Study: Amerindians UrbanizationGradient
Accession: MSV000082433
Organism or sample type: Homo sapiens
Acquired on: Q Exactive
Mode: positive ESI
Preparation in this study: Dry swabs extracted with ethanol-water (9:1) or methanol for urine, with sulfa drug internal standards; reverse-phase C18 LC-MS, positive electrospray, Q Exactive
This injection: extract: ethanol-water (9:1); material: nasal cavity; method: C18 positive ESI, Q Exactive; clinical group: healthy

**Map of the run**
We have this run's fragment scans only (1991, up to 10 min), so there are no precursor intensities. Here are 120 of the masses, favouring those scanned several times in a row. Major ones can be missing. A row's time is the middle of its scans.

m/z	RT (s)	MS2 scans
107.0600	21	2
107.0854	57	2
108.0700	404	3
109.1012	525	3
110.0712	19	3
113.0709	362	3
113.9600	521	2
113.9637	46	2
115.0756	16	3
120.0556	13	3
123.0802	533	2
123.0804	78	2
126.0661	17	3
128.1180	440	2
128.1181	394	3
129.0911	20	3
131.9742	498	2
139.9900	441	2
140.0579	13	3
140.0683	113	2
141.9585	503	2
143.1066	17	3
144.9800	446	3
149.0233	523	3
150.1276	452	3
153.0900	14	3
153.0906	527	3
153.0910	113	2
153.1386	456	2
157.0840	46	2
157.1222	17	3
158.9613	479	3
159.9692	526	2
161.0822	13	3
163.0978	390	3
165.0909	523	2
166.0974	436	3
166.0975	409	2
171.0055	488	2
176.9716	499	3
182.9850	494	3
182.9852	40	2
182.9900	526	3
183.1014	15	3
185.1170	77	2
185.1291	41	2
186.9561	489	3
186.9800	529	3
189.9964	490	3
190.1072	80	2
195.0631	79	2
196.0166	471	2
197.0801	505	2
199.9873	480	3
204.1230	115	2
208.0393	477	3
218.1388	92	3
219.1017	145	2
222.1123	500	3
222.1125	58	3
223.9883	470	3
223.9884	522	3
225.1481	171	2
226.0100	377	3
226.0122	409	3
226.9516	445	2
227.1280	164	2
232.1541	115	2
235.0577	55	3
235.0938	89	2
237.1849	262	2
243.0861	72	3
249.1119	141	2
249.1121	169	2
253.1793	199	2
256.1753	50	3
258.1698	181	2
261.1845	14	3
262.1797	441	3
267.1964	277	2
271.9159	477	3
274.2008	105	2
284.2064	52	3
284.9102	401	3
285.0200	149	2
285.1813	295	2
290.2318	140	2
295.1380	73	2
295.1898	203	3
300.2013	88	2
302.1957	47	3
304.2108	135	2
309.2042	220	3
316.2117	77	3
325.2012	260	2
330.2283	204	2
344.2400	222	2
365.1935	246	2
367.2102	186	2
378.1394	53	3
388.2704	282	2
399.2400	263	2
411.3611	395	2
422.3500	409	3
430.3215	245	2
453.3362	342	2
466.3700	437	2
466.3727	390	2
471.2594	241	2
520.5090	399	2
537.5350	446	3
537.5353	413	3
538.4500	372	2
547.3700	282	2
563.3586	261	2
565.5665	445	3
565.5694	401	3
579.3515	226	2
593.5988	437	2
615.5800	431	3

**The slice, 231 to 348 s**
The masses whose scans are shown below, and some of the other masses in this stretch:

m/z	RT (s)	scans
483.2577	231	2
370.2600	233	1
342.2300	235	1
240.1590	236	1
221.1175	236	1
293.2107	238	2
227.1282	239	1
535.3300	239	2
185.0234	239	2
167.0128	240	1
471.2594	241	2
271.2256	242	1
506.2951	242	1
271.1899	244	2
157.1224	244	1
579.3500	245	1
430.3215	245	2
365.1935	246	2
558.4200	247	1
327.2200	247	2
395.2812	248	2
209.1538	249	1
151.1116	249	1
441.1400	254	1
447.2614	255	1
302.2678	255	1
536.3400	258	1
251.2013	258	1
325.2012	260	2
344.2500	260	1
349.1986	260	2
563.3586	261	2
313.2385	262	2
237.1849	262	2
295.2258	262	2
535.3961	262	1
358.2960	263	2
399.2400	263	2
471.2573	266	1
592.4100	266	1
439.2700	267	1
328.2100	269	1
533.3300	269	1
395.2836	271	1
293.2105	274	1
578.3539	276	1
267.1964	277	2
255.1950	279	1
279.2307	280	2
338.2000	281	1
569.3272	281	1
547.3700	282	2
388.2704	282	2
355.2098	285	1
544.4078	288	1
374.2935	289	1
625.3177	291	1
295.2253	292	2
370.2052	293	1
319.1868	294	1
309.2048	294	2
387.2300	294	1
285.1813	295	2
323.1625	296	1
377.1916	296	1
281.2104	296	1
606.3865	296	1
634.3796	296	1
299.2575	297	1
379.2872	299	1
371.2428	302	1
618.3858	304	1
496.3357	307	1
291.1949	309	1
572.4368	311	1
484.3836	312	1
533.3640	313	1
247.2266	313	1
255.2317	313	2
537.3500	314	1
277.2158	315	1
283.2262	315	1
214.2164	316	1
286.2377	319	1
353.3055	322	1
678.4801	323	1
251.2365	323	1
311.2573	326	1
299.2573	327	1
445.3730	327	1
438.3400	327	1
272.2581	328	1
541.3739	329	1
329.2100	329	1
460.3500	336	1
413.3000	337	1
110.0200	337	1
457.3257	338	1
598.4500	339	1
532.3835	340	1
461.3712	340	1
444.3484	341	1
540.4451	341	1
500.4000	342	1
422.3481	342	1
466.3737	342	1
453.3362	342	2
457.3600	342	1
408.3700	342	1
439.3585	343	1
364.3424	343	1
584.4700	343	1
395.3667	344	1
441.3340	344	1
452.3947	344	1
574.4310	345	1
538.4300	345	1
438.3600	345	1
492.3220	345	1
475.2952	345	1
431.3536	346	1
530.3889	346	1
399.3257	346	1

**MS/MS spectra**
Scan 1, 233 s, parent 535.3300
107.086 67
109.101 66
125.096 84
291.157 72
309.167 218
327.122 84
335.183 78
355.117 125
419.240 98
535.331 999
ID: Fragments with one fitting formula: 109.101 C8H13+, 107.086 C8H11+.

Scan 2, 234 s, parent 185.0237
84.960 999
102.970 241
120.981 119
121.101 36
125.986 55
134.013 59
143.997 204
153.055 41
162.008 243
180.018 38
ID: Probably not a sample metabolite as such: calcium adduct ion, CaC5H9N2O3+. Estimated probability 0.93.

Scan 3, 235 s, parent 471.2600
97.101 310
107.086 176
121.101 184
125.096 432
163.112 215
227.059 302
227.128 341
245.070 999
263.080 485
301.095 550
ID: Ion C24H39O9+, likely [M+H]+ of C24H38O9; structure open. Estimated probability 0.75.
Fragment ions:
97.101 C7H13+
107.086 C8H11+
163.112 C11H15O+
227.128 C12H19O4+

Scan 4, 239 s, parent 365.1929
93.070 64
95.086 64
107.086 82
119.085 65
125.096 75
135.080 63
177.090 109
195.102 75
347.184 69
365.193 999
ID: Best ion formula, uncertain: C18H30NaO6+. Estimated probability 0.63.
Fragment ions:
93.070 C7H9+
95.086 C7H11+
107.086 C8H11+
119.085 C9H11+
135.080 C9H11O+
177.090 C9H14NaO2+
195.102 C11H15O3+
347.184 C18H28NaO5+
365.193 C18H30NaO6+ precursor

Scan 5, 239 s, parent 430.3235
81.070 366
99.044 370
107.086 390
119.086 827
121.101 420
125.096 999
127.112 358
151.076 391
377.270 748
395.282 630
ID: Fragments with one fitting formula: 119.086 C9H11+, 107.086 C8H11+, 99.044 C5H7O2+, 81.070 C6H9+.

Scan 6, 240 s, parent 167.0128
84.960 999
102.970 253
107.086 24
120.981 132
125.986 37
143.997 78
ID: Probably not a sample metabolite as such: calcium adduct ion, CaC5H7N2O2+. Estimated probability 0.89.

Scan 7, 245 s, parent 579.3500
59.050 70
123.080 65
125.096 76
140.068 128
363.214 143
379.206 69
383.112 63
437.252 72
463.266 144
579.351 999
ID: Best ion formula, uncertain: C32H51O9+. This ion alone may not settle the call.

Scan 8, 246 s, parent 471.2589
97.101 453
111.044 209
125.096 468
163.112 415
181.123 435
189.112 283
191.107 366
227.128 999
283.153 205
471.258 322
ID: Best ion formula, uncertain: C24H39O9+. Estimated probability 0.88.
Fragment ions:
97.101 C7H13+
111.044 C6H7O2+
163.112 C11H15O+
181.123 C11H17O2+
189.112 C9H17O4+
191.107 C12H15O2+
227.128 C12H19O4+
283.153 C15H23O5+
471.258 C24H39O9+ precursor

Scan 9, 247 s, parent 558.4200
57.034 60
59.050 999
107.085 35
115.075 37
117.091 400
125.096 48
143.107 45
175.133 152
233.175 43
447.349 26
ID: [M+NH4]+ of C27H56O10: PPG (9), CC(O)COC(C)COC(C)COC(C)COC(C)COC(C)COC(C)COC(C)COC(C)CO. Estimated probability 0.91. Class: Organooxygen compounds.
Fragment ions:
57.034 C3H5O+
59.050 C3H7O+
117.091 C6H13O2+
143.107 C8H15O2+
175.133 C9H19O3+
233.175 C12H25O4+
Structure candidates for C27H56O10 [M+NH4]+, most likely first:
91% PPG (9), CC(O)COC(C)COC(C)COC(C)COC(C)COC(C)COC(C)COC(C)COC(C)CO
9% something else

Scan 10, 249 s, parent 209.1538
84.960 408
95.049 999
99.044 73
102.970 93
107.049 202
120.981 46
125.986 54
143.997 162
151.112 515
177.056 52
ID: Ion C13H21O2+, likely [M+H]+ of C13H20O2; structure open. Estimated probability 0.81.
Fragment ions:
95.049 C6H7O+
99.044 C5H7O2+
107.049 C7H7O+
151.112 C10H15O+

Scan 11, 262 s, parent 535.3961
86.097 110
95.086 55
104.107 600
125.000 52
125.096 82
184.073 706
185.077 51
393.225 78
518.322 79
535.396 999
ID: Fragments with one fitting formula: 104.107 C5H14NO+, 95.086 C7H11+, 86.097 C5H12N+.

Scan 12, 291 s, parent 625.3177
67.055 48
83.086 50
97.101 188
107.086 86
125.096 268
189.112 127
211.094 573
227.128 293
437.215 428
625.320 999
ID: Best ion formula, uncertain: C30H50NaO12+.
Fragment ions:
67.055 C5H7+
83.086 C6H11+
97.101 C7H13+
107.086 C8H11+
189.112 C9H17O4+
211.094 C9H16NaO4+
227.128 C12H19O4+
625.320 C30H50NaO12+ precursor

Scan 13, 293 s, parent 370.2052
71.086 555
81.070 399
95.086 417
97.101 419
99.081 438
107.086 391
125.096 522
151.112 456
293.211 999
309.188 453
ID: Tentative formulas, best first: C19H32NO4S+ 0.78. The first would be C19H31NO4S as [M+H]+. Under C19H32NO4S+: fragments: 309.188 C18H29O2S+, 293.211 C18H29O3+, 151.112 C10H15O+, 107.086 C8H11+, 99.081 C6H11O+, 97.101 C7H13+, 95.086 C7H11+, 81.070 C6H9+, 71.086 C5H11+.

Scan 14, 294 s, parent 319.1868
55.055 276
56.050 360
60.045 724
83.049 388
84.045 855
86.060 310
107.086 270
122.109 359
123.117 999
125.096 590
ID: Best ion formula, uncertain: C17H28NaO4+. This scan alone may not settle the call. Estimated probability 0.65.
Fragment ions:
55.055 C4H7+
83.049 C5H7O+
107.086 C8H11+
123.117 C9H15+

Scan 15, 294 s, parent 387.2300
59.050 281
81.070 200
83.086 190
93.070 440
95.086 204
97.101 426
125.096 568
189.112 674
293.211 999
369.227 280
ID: Best ion formula, uncertain: C22H31N2O4+. This scan alone may not settle the call. Estimated probability 0.72.
Fragment ions:
59.050 C3H7O+
81.070 C6H9+
83.086 C6H11+
93.070 C7H9+
95.086 C7H11+
97.101 C7H13+
189.112 C9H17O4+
293.211 C18H29O3+

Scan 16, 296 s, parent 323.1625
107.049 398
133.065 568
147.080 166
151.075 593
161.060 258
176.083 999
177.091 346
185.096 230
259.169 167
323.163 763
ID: Tentative formulas, best first: C21H23O3+ 0.47.

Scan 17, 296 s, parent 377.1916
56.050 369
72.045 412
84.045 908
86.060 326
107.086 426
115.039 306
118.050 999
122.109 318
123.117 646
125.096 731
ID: Tentative formulas, best first: C16H29N2O8+ 0.35. Fragments with one fitting formula: 123.117 C9H15+, 118.050 C4H8NO3+, 115.039 C5H7O3+, 107.086 C8H11+, 86.060 C4H8NO+, 84.045 C4H6NO+, 72.045 C3H6NO+, 56.050 C3H6N+.

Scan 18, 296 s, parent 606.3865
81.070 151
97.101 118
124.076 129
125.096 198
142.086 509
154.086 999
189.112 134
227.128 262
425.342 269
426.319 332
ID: Best ion formula, uncertain: C30H56NO11+. This scan alone may not settle the call. Estimated probability 0.73.
Fragment ions:
81.070 C6H9+
97.101 C7H13+
154.086 C8H12NO2+
189.112 C9H17O4+
227.128 C12H19O4+
425.342 C29H45O2+

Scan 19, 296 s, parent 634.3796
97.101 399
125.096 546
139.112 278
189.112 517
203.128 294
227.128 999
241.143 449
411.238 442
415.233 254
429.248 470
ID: Best ion formula, uncertain: C31H56NO12+.
Fragment ions:
97.101 C7H13+
139.112 C9H15O+
189.112 C9H17O4+
203.128 C10H19O4+
227.128 C12H19O4+
241.143 C13H21O4+
411.238 C22H35O7+
415.233 C21H35O8+
429.248 C22H37O8+

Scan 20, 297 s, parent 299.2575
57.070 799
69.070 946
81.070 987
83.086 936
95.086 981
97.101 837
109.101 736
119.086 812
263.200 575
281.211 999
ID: The ion is C18H35O3+. Estimated probability 1.00.
Fragment ions:
57.070 C4H9+
69.070 C5H9+
81.070 C6H9+
83.086 C6H11+
95.086 C7H11+
97.101 C7H13+
109.101 C8H13+
119.086 C9H11+

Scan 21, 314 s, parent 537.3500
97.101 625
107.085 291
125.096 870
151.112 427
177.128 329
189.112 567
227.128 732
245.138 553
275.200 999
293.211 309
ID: Fragments with one fitting formula: 151.112 C10H15O+, 107.085 C8H11+, 97.101 C7H13+.

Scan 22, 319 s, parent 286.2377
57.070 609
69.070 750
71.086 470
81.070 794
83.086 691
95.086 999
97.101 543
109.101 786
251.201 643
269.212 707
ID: The ion is C16H32NO3+. Estimated probability 1.00.
Fragment ions:
57.070 C4H9+
69.070 C5H9+
71.086 C5H11+
81.070 C6H9+
83.086 C6H11+
95.086 C7H11+
97.101 C7H13+
109.101 C8H13+
251.201 C16H27O2+
269.212 C16H29O3+

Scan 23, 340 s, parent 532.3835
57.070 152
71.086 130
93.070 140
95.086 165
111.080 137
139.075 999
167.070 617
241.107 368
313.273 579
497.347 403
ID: Best ion formula, uncertain: C28H54NO8+.
Fragment ions:
57.070 C4H9+
71.086 C5H11+
93.070 C7H9+
95.086 C7H11+
111.080 C7H11O+
139.075 C8H11O2+
167.070 C9H11O3+
241.107 C12H17O5+
313.273 C19H37O3+
497.347 C28H49O7+

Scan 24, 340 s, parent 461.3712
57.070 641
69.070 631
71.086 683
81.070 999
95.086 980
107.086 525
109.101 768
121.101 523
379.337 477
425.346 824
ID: Fragments with one fitting formula: 109.101 C8H13+, 107.086 C8H11+, 95.086 C7H11+, 81.070 C6H9+, 71.086 C5H11+, 69.070 C5H9+, 57.070 C4H9+.

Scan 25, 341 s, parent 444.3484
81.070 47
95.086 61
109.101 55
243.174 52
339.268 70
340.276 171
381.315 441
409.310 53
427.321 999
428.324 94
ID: Best ion formula, uncertain: C28H46NO3+. This ion alone may not settle the call. Estimated probability 0.60.
Fragment ions:
81.070 C6H9+
95.086 C7H11+
109.101 C8H13+
243.174 C17H23O+
339.268 C24H35O+
340.276 C24H36O+•
381.315 C27H41O+
409.310 C28H41O2+
427.321 C28H43O3+

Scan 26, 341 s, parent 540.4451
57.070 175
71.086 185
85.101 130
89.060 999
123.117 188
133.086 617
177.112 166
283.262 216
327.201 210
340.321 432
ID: Tentatively CCCCCCCCCCCCCCOCCOCCOCCOCCOCCOCCOCCO or a related isomer (C28H58O8, [M+NH4]+). Estimated probability 0.50. Class: Organooxygen compounds. This scan alone may not settle the call.
Fragment ions:
57.070 C4H9+
71.086 C5H11+
85.101 C6H13+
123.117 C9H15+
283.262 C18H35O2+
327.201 C14H31O8+
Structure candidates for C28H58O8 [M+NH4]+, most likely first:
36% CCCCCCCCCCCCCCOCCOCCOCCOCCOCCOCCOCCO
64% something else

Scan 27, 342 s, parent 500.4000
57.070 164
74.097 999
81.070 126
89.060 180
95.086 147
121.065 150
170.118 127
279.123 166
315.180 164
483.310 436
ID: Fragments with one fitting formula: 95.086 C7H11+, 89.060 C4H9O2+, 81.070 C6H9+, 74.097 C4H12N+, 57.070 C4H9+.

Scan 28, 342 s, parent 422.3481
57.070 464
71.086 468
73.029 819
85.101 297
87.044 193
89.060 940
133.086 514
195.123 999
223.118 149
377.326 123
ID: Ion C22H48NO6+, likely [M+NH4]+ of C22H44O6; structure open. Estimated probability 0.87. Class: Carboxylic acids and derivatives. This scan alone may not settle the call.
Fragment ions:
57.070 C4H9+
71.086 C5H11+
73.029 C3H5O2+
85.101 C6H13+
87.044 C4H7O2+
195.123 C8H19O5+
223.118 C9H19O6+
377.326 C21H45O5+
Structure candidates for C22H44O6 [M+NH4]+, most likely first:
16% CCCCCCCCCCCCCOCCOCCOCCOCCOC=O (in silico)
84% something else

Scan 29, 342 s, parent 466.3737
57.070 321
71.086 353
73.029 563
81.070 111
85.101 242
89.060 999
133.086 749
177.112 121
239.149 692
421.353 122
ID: Ion C24H52NO7+, likely [M+NH4]+ of C24H48O7; structure open. Estimated probability 0.84. Class: Carboxylic acids and derivatives. This scan alone may not settle the call.
Fragment ions:
57.070 C4H9+
71.086 C5H11+
73.029 C3H5O2+
81.070 C6H9+
85.101 C6H13+
239.149 C10H23O6+
421.353 C23H49O6+
Structure candidates for C24H48O7 [M+NH4]+, most likely first:
6% CCCCCCCCCCCCCC(=O)OCCOCCOCCOCCOCCO
5% CCCCCCCCCCCCCOCCOCCOCCOCCOCCOC=O (in silico)
3% CCCCCCCCCCCCOCCOCCOCCOCCOCCOC(C)=O
86% something else

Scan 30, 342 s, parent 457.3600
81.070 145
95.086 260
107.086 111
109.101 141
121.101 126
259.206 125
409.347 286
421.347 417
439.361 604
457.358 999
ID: Fragments with one fitting formula: 109.101 C8H13+, 107.086 C8H11+, 95.086 C7H11+, 81.070 C6H9+.

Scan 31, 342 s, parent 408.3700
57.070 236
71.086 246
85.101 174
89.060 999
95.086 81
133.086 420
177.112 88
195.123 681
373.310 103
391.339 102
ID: Tentatively 2-[2-[2-(2-tetradecoxyethoxy)ethoxy]ethoxy]ethanol, CCCCCCCCCCCCCCOCCOCCOCCOCCO or a related isomer (C22H46O5, [M+NH4]+). Estimated probability 0.59. Class: Organooxygen compounds.
Fragment ions:
57.070 C4H9+
71.086 C5H11+
85.101 C6H13+
95.086 C7H11+
195.123 C8H19O5+

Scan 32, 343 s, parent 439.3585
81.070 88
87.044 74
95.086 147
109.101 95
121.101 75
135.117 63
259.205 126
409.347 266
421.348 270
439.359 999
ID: Best ion formula, uncertain: C30H47O2+. This scan alone may not settle the call. Estimated probability 0.80.
Fragment ions:
81.070 C6H9+
87.044 C4H7O2+
95.086 C7H11+
109.101 C8H13+
135.117 C10H15+
259.205 C18H27O+
409.347 C29H45O+
421.348 C30H45O+
439.359 C30H47O2+ precursor

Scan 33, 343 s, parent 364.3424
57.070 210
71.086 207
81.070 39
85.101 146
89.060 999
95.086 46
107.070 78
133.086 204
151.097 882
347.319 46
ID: Tentatively 2-[2-(2-tetradecoxyethoxy)ethoxy]ethanol, CCCCCCCCCCCCCCOCCOCCOCCO or a related isomer (C20H42O4, [M+NH4]+). Estimated probability 0.59. Class: Organooxygen compounds.
Fragment ions:
57.070 C4H9+
71.086 C5H11+
85.101 C6H13+
95.086 C7H11+
107.070 C4H11O3+
151.097 C6H15O4+

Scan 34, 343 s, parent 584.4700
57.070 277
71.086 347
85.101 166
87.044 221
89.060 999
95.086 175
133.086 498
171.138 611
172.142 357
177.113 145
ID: Tentatively CCCCCCCCCCCCCCOCCOCCOCCOCCOCCOCCOCCOCCO or a related isomer (C30H62O9, [M+NH4]+). Estimated probability 0.57. Class: Organooxygen compounds. This scan alone may not settle the call.
Fragment ions:
57.070 C4H9+
71.086 C5H11+
85.101 C6H13+
87.044 C4H7O2+
89.060 C4H9O2+
95.086 C7H11+
171.138 C10H19O2+
177.113 C8H17O4+

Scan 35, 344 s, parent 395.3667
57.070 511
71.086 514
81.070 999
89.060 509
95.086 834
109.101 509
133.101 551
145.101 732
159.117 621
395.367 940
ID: Ion C29H47+, likely [M+H-2H2O]+ of C29H50O2; structure open. Estimated probability 0.86. Class: Steroids and steroid derivatives.
Fragment ions:
57.070 C4H9+
71.086 C5H11+
81.070 C6H9+
95.086 C7H11+
109.101 C8H13+
145.101 C11H13+
159.117 C12H15+
395.367 C29H47+ precursor

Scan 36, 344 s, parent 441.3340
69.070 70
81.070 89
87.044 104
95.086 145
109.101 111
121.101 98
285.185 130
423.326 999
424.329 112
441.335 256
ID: Ion C29H45O3+, likely [M+H]+ of C29H44O3; structure open. Estimated probability 0.86.
Fragment ions:
69.070 C5H9+
81.070 C6H9+
87.044 C4H7O2+
95.086 C7H11+
109.101 C8H13+
285.185 C19H25O2+
423.326 C29H43O2+
441.335 C29H45O3+ precursor

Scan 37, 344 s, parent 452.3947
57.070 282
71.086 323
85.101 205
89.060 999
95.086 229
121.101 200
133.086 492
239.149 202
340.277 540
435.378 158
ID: Best ion formula, uncertain: C24H54NO6+. Estimated probability 0.71.
Fragment ions:
57.070 C4H9+
71.086 C5H11+
85.101 C6H13+
95.086 C7H11+
239.149 C10H23O6+
Structure candidates for C24H50O6 [M+NH4]+, most likely first:
43% CCCCCCCCCCCCCCOCCOCCOCCOCCOCCO
57% something else

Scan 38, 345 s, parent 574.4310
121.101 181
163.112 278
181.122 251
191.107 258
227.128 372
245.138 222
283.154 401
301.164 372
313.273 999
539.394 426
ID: Best ion formula, uncertain: C31H60NO8+.
Fragment ions:
163.112 C11H15O+
181.122 C11H17O2+
191.107 C12H15O2+
227.128 C12H19O4+
245.138 C12H21O5+
283.154 C15H23O5+
301.164 C15H25O6+
313.273 C19H37O3+
539.394 C31H55O7+

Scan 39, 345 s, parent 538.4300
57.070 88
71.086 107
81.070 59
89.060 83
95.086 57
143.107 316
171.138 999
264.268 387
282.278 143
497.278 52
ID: Best ion formula, uncertain: C28H60NO8+. This scan alone may not settle the call. Estimated probability 0.70.
Fragment ions:
57.070 C4H9+
71.086 C5H11+
81.070 C6H9+
95.086 C7H11+
143.107 C8H15O2+
171.138 C10H19O2+
264.268 C18H34N+
282.278 C18H36NO+

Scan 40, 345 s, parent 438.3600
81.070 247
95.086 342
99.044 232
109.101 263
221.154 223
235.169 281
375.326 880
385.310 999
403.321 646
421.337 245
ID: Ion C26H48NO4+, likely [M+NH4]+ of C26H44O4; structure open. This scan alone may not settle the call. Estimated probability 0.81.
Fragment ions:
81.070 C6H9+
95.086 C7H11+
99.044 C5H7O2+
109.101 C8H13+
221.154 C14H21O2+
235.169 C15H23O2+
375.326 C25H43O2+
385.310 C26H41O2+
403.321 C26H43O3+

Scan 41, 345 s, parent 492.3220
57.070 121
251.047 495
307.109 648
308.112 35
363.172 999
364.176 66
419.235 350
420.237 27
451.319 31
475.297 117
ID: [M+NH4]+ of C28H43O4P; best candidate, uncertain: bis(2,4-ditert-butylphenyl) hydrogen phosphate, CC(C)(C)c1ccc(OP(=O)(O)Oc2ccc(C(C)(C)C)cc2C(C)(C)C)c(C(C)(C)C)c1. Estimated probability 0.64. Class: Organic phosphoric acids and derivatives.
Fragment ions:
57.070 C4H9+
251.047 C12H12O4P+
307.109 C16H20O4P+
363.172 C20H28O4P+
419.235 C24H36O4P+
475.297 C28H44O4P+
Structure candidates for C28H43O4P [M+NH4]+, most likely first:
64% bis(2,4-ditert-butylphenyl) hydrogen phosphate, CC(C)(C)c1ccc(OP(=O)(O)Oc2ccc(C(C)(C)C)cc2C(C)(C)C)c(C(C)(C)C)c1
4% bis(2,6-ditert-butylphenyl) hydrogen phosphate, CC(C)(C)c1cccc(C(C)(C)C)c1OP(=O)(O)Oc1c(C(C)(C)C)cccc1C(C)(C)C
3% bis(3,5-ditert-butylphenyl) hydrogen phosphate, CC(C)(C)c1cc(OP(=O)(O)Oc2cc(C(C)(C)C)cc(C(C)(C)C)c2)cc(C(C)(C)C)c1
29% something else

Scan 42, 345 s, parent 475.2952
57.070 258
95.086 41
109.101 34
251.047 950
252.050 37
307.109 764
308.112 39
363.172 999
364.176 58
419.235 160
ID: Elutes with scan 41, and together they fit one molecule, C28H43O4P, as [M+NH4]+ there and [M+H]+ here. [M+H]+ of C28H43O4P; best candidate, uncertain: bis(2,4-ditert-butylphenyl) hydrogen phosphate, CC(C)(C)c1ccc(OP(=O)(O)Oc2ccc(C(C)(C)C)cc2C(C)(C)C)c(C(C)(C)C)c1. Estimated probability 0.57. Class: Organic phosphoric acids and derivatives.
Fragment ions:
57.070 C4H9+
95.086 C7H11+
251.047 C12H12O4P+
307.109 C16H20O4P+
363.172 C20H28O4P+
419.235 C24H36O4P+
Structure candidates for C28H43O4P [M+H]+, most likely first:
57% bis(2,4-ditert-butylphenyl) hydrogen phosphate, CC(C)(C)c1ccc(OP(=O)(O)Oc2ccc(C(C)(C)C)cc2C(C)(C)C)c(C(C)(C)C)c1
43% something else

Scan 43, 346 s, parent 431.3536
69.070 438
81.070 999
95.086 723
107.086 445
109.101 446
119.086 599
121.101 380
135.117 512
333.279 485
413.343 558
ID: Tentative formulas, best first: C28H47O3+ 0.87. Under C28H47O3+: fragment formulas: 413.343 C28H45O2+, 333.279 C22H37O2+, 135.117 C10H15+, 119.086 C9H11+, 109.101 C8H13+, 107.086 C8H11+, 95.086 C7H11+, 81.070 C6H9+, 69.070 C5H9+. Mass differences fit H2O to 413.343.

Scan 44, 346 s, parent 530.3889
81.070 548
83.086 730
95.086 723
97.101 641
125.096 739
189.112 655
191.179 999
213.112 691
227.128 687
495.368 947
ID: Fragments with one fitting formula: 97.101 C7H13+, 95.086 C7H11+, 83.086 C6H11+, 81.070 C6H9+.

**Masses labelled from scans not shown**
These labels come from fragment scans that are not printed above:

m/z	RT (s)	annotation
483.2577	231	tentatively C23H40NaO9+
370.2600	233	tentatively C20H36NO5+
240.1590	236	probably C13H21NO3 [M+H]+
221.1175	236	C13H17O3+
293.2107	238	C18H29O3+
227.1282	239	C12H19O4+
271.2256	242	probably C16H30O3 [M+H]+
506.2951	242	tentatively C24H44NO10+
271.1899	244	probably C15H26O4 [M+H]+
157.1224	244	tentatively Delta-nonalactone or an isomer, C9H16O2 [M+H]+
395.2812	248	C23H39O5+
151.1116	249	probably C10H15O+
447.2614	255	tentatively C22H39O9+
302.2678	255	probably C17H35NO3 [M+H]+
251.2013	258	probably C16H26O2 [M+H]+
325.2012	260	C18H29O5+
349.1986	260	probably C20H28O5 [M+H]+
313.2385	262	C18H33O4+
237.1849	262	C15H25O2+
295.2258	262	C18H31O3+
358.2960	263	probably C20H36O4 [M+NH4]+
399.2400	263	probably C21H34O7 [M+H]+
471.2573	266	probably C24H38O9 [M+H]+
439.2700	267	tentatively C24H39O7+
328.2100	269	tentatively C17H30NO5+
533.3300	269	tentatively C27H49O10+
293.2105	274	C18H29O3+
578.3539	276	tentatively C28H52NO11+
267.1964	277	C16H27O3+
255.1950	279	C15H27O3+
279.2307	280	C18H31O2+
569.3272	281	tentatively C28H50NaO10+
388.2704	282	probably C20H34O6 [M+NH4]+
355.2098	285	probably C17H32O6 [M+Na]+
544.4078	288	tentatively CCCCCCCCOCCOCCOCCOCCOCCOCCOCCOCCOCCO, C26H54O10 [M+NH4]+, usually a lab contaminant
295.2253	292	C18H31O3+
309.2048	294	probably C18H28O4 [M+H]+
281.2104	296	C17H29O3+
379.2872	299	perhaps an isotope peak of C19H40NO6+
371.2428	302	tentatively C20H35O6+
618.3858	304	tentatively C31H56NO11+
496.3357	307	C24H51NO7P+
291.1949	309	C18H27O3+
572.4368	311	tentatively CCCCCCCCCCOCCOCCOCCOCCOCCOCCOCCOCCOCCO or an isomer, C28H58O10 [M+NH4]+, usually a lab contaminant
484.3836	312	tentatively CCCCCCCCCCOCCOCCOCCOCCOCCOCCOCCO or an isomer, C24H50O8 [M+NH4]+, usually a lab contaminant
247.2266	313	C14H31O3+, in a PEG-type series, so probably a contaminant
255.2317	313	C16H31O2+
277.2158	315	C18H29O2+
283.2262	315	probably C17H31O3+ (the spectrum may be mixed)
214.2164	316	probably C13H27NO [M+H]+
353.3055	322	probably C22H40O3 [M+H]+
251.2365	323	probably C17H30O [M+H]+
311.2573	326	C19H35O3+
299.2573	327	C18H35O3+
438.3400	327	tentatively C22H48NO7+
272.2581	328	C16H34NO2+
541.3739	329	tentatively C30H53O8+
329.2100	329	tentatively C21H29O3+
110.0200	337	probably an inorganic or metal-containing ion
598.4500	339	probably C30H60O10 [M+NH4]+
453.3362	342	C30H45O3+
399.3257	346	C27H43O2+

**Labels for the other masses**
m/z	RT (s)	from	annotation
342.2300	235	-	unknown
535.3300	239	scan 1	unknown
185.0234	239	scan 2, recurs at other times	probably a calcium adduct ion (perhaps background, or a peak's tail)
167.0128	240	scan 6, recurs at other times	probably a calcium adduct ion (perhaps background, or a peak's tail)
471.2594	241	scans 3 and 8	probably C24H38O9 [M+H]+
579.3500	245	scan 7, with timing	tentatively C32H51O9+, though it may just be [M+K]+ of the molecule that gives 558.4200 (PPG (9)), usually a lab contaminant
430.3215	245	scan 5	unknown
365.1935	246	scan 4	tentatively C18H30NaO6+
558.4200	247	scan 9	PPG (9), C27H56O10 [M+NH4]+, usually a lab contaminant
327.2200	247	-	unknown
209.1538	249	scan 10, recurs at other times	probably C13H20O2 [M+H]+ (perhaps background, or a peak's tail)
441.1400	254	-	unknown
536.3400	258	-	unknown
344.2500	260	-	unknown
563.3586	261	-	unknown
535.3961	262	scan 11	unknown
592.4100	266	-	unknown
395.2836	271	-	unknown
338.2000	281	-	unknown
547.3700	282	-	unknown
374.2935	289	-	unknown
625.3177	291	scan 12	tentatively C30H50NaO12+
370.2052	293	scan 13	unknown
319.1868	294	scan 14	tentatively C17H28NaO4+
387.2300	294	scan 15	tentatively C22H31N2O4+
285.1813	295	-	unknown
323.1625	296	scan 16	unknown
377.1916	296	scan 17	unknown
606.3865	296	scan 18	tentatively C30H56NO11+
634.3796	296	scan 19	tentatively C31H56NO12+
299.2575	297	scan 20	C18H35O3+
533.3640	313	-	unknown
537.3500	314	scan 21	unknown
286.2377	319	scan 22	C16H32NO3+
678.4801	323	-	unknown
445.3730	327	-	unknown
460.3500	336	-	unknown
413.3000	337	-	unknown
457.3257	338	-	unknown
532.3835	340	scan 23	tentatively C28H54NO8+
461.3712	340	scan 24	unknown
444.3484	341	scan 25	tentatively C28H46NO3+
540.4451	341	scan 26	tentatively CCCCCCCCCCCCCCOCCOCCOCCOCCOCCOCCOCCO or an isomer, C28H58O8 [M+NH4]+, usually a lab contaminant
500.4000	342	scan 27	unknown
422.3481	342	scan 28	probably C22H44O6 [M+NH4]+
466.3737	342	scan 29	probably C24H48O7 [M+NH4]+
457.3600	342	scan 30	unknown
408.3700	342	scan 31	tentatively 2-[2-[2-(2-tetradecoxyethoxy)ethoxy]ethoxy]ethanol or an isomer, C22H46O5 [M+NH4]+, usually a lab contaminant
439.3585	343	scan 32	tentatively C30H47O2+
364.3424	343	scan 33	tentatively 2-[2-(2-tetradecoxyethoxy)ethoxy]ethanol or an isomer, C20H42O4 [M+NH4]+, usually a lab contaminant
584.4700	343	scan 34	tentatively CCCCCCCCCCCCCCOCCOCCOCCOCCOCCOCCOCCOCCO or an isomer, C30H62O9 [M+NH4]+, usually a lab contaminant
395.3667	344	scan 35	probably C29H50O2 [M+H-2H2O]+
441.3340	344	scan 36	probably C29H44O3 [M+H]+
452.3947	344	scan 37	tentatively C24H54NO6+
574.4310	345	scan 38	tentatively C31H60NO8+
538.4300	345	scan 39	tentatively C28H60NO8+
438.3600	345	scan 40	probably C26H44O4 [M+NH4]+
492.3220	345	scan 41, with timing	probably [M+NH4]+ of the molecule that gives 475.2952 (C28H43O4P), usually a lab contaminant
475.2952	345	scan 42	tentatively bis(2,4-ditert-butylphenyl) hydrogen phosphate, C28H43O4P [M+H]+, usually a lab contaminant
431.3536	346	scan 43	unknown
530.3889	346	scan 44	unknown

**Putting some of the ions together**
- At 345 s, 2 masses probably come from one molecule, tentatively bis(2,4-ditert-butylphenyl) hydrogen phosphate (C28H43O4P), usually a lab contaminant: 475.2952 [M+H]+ and 492.3220 [M+NH4]+.